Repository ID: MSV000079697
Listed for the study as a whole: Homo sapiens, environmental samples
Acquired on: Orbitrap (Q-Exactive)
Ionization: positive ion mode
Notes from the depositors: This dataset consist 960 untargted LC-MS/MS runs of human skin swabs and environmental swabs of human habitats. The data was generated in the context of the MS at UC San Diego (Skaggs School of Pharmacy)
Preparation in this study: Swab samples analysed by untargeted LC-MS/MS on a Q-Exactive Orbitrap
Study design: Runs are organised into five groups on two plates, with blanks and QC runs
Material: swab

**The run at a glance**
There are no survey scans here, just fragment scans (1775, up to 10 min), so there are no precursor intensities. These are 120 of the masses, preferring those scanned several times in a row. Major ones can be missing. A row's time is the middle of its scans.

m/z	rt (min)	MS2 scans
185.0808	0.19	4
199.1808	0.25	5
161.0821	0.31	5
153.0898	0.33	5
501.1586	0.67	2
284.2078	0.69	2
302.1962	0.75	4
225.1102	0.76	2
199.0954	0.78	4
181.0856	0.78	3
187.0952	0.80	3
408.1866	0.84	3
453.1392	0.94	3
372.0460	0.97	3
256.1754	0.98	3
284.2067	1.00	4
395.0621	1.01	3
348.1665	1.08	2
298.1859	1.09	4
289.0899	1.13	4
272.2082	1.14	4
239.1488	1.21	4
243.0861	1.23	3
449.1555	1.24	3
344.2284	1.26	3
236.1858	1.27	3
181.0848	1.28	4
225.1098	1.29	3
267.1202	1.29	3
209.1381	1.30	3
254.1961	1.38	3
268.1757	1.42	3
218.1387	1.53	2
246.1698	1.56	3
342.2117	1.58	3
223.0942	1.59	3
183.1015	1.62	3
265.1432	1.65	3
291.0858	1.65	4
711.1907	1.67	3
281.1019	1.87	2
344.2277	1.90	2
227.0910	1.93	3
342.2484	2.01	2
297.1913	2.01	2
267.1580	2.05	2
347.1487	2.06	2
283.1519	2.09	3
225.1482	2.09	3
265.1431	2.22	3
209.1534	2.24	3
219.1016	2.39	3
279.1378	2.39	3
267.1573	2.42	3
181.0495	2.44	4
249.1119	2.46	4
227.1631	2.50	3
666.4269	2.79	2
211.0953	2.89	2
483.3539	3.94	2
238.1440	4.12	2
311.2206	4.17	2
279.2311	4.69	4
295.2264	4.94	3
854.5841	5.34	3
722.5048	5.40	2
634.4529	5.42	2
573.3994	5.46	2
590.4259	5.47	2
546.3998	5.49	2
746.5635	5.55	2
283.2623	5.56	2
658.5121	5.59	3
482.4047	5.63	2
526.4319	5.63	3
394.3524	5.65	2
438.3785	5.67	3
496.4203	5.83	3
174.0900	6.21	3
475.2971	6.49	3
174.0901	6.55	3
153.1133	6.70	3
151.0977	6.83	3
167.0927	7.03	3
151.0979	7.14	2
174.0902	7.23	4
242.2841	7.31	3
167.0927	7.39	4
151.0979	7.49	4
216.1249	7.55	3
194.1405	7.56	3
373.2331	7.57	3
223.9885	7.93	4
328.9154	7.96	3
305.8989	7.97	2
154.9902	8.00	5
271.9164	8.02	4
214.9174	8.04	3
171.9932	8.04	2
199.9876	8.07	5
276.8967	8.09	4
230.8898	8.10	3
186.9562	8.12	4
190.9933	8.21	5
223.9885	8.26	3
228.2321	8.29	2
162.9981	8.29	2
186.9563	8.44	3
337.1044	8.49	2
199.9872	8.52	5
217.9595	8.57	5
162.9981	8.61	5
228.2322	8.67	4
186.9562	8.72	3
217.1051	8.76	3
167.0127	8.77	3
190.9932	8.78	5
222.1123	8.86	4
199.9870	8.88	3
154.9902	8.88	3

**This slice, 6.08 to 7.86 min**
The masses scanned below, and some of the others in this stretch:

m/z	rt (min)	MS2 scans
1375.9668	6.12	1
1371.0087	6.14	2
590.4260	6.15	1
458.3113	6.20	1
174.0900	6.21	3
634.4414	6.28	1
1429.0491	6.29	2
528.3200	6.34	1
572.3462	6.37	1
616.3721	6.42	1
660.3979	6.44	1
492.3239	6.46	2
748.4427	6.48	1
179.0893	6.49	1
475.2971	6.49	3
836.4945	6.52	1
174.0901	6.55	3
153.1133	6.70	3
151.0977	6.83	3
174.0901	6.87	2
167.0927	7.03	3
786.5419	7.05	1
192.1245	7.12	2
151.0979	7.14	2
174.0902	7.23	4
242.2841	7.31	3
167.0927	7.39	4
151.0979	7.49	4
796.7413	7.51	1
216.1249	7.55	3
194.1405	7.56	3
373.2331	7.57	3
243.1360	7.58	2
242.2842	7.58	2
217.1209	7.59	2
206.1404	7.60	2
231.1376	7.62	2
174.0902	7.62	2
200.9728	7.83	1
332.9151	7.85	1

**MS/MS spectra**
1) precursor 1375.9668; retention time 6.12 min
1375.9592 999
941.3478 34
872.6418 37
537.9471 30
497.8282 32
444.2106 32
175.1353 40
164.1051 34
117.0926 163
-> The ion is C69H140NaO24+. This ion alone may not settle the call.

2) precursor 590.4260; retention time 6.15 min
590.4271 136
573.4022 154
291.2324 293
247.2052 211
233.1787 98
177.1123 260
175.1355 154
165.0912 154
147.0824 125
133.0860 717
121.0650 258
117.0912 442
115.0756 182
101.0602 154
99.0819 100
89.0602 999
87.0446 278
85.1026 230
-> [M+NH4]+ of C31H56O9; a weak lead is CCCCCCCCCc1ccc(OCCOCCOCCOCCOCCOCCOCCOCCO)cc1 or something close to it. Likely class: Phenol ethers.
Chance of each structure for C31H56O9 [M+NH4]+:
  CCCCCCCCCc1ccc(OCCOCCOCCOCCOCCOCCOCCOCCO)cc1 0.30
  CCCCCCC(C)(C)c1ccc(OCCOCCOCCOCCOCCOCCOCCOCCO)cc1 0.20
  other 0.50
Peak formulas, by exact mass:
  87.0446 C4H7O2+
  101.0602 C5H9O2+
  115.0756 C6H11O2+
  117.0912 C6H13O2+
  121.0650 C8H9O+
  165.0912 C10H13O2+
  175.1355 C12H17N+•
  247.2052 C17H27O+
  291.2324 C19H31O2+
  573.4022 C31H57O9+ (loss of NH3)
  590.4271 precursor

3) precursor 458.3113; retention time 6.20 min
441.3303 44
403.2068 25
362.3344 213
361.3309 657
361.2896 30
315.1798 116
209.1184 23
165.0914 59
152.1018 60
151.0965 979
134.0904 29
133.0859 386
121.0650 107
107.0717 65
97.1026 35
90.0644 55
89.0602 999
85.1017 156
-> [M+NH4]+ of C21H44O7S; probably 2-[2-(2-pentadecoxyethoxy)ethoxy]ethyl hydrogen sulfate, CCCCCCCCCCCCCCCOCCOCCOCCOS(=O)(=O)O or a near isomer. Likely class: Organic sulfuric acids and derivatives.
Peak formulas, by exact mass:
  85.1017 C6H13+
  89.0602 C4H9O2+
  121.0650 C8H9O+
  151.0965 C6H15O4+
  165.0914 C10H13O2+
  361.3309 C21H45O4+ (loss of H3NO3S)

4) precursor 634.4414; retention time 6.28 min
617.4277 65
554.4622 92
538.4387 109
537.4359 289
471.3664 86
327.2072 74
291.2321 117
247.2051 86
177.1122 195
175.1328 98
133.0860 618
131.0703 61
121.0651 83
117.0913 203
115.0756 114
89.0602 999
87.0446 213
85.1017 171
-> Low-mass fragments fit 131.0703 C6H11O3+, 121.0651 C8H9O+, 117.0913 C6H13O2+, 115.0756 C6H11O2+, 89.0602 C4H9O2+, 87.0446 C4H7O2+, 85.1017 C6H13+.

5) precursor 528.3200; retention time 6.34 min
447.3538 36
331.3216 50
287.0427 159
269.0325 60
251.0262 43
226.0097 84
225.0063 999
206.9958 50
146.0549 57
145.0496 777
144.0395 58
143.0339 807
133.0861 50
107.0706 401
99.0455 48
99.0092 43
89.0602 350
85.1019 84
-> Low-mass fragments fit 107.0706 C4H11O3+, 89.0602 C4H9O2+, 85.1019 C6H13+.

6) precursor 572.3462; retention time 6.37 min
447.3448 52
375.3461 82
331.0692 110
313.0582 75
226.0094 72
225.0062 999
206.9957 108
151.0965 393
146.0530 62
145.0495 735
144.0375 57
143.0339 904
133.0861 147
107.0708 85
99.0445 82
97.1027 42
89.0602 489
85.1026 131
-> Low-mass fragments fit 107.0708 C4H11O3+, 99.0445 C5H7O2+, 89.0602 C4H9O2+.

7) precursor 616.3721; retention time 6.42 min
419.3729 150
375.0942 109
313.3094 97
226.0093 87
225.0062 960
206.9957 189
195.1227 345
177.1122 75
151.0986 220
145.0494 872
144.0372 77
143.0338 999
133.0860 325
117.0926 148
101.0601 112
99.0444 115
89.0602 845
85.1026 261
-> Best ion formula, uncertain: C28H58NO11S+. Likely class: Fatty Acyls.
Peak formulas, by exact mass:
  89.0602 C4H9O2+
  99.0444 C5H7O2+
  101.0601 C5H9O2+
  143.0338 C6H7O4+
  145.0494 C6H9O4+
  151.0986 C9H13NO+•
  177.1122 C8H17O4+
  195.1227 C8H19O5+
  206.9957 C6H7O6S+
  225.0062 C6H9O7S+
  313.3094 C20H41O2+
  419.3729 C24H51O5+

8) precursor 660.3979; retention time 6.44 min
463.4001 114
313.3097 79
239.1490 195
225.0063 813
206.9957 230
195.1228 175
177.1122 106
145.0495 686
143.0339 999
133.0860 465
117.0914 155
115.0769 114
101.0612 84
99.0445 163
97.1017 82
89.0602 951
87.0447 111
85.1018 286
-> Low-mass fragments fit 117.0914 C6H13O2+, 99.0445 C5H7O2+, 97.1017 C7H13+, 89.0602 C4H9O2+, 87.0447 C4H7O2+, 85.1018 C6H13+.

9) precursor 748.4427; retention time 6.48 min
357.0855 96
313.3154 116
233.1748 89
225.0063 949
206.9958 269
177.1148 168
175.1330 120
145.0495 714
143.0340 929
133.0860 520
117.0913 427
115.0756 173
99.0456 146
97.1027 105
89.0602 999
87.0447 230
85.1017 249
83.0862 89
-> Low-mass fragments fit 117.0913 C6H13O2+, 115.0756 C6H11O2+, 89.0602 C4H9O2+, 87.0447 C4H7O2+, 85.1017 C6H13+, 83.0862 C6H11+.

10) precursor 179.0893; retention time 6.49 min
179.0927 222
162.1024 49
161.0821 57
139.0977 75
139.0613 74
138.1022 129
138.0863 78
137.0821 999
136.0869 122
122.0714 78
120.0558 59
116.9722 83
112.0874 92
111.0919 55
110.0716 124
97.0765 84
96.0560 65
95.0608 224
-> Low-mass fragments fit 139.0977 C6H11N4+, 111.0919 C6H11N2+, 110.0716 C5H8N3+, 97.0765 C5H9N2+, 96.0560 C4H6N3+, 95.0608 C5H7N2+.

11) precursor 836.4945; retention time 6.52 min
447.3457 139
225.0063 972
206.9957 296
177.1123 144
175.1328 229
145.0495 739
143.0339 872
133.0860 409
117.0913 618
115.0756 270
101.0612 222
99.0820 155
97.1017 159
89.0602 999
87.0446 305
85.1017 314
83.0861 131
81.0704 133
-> Low-mass fragments fit 117.0913 C6H13O2+, 115.0756 C6H11O2+, 97.1017 C7H13+, 89.0602 C4H9O2+, 87.0446 C4H7O2+, 85.1017 C6H13+, 83.0861 C6H11+, 81.0704 C6H9+.

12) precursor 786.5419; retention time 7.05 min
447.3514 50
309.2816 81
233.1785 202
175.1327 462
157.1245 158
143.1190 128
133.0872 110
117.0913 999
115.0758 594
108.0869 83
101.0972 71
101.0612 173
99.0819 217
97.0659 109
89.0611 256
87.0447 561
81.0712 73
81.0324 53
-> Low-mass fragments fit 117.0913 C6H13O2+, 115.0758 C6H11O2+, 87.0447 C4H7O2+.

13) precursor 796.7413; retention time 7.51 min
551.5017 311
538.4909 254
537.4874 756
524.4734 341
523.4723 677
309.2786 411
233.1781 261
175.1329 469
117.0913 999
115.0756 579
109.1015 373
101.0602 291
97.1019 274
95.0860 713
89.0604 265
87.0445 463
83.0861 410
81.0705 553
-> Best ion formula, uncertain: C49H98NO6+. Likely class: Glycerolipids.
Peak formulas, by exact mass:
  81.0705 C6H9+
  83.0861 C6H11+
  87.0445 C4H7O2+
  95.0860 C7H11+
  97.1019 C7H13+
  101.0602 C5H9O2+
  109.1015 C8H13+
  115.0756 C6H11O2+
  117.0913 C6H13O2+
  175.1329 C9H19O3+
  233.1781 C15H23NO+•
  309.2786 C20H37O2+
  523.4723 C33H63O4+
  537.4874 C34H65O4+

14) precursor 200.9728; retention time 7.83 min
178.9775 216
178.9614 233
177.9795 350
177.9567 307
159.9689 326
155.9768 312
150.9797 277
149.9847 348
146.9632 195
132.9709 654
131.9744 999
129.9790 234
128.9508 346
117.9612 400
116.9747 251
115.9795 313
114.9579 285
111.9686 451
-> Reads as inorganic or metal-containing ion.

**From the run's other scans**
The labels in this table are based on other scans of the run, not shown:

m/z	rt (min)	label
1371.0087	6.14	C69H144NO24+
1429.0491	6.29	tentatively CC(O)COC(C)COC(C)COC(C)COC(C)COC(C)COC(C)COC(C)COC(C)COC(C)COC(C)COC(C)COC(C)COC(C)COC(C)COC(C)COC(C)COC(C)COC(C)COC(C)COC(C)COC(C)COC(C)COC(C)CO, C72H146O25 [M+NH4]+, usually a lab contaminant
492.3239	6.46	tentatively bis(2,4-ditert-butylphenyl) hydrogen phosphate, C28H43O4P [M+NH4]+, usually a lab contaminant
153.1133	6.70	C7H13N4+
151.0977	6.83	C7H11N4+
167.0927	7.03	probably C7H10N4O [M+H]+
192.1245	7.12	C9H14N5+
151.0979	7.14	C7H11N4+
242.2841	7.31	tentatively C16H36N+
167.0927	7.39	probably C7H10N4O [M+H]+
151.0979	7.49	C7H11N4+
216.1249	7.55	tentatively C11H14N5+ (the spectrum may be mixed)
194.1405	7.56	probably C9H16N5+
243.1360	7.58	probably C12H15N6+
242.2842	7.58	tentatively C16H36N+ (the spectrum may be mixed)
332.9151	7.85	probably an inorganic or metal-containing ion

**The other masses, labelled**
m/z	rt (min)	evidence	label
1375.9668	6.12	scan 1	probably C69H140NaO24+
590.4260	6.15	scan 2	tentatively CCCCCCCCCc1ccc(OCCOCCOCCOCCOCCOCCOCCOCCO)cc1 or an isomer, C31H56O9 [M+NH4]+, usually a lab contaminant
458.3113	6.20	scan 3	likely 2-[2-(2-pentadecoxyethoxy)ethoxy]ethyl hydrogen sulfate or an isomer, C21H44O7S [M+NH4]+, usually a lab contaminant
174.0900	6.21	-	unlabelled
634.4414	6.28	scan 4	unlabelled
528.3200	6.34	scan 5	unlabelled
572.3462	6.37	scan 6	unlabelled
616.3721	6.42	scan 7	tentatively C28H58NO11S+
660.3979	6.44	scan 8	unlabelled
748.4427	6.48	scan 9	unlabelled
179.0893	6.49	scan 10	unlabelled
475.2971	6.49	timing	probably [M+H]+ of the molecule that gives 492.3239 (C28H43O4P), usually a lab contaminant
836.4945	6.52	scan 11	unlabelled
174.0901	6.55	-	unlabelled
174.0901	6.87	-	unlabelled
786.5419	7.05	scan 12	unlabelled
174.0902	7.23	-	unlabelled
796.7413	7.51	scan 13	tentatively C49H98NO6+
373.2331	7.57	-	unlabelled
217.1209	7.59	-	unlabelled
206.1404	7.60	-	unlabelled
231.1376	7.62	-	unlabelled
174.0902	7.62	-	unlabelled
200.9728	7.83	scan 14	probably an inorganic or metal-containing ion

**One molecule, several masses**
- At 6.46 min, 2 masses probably come from one molecule, tentatively bis(2,4-ditert-butylphenyl) hydrogen phosphate (C28H43O4P), usually a lab contaminant: 492.3239 [M+NH4]+ and 475.2971 [M+H]+.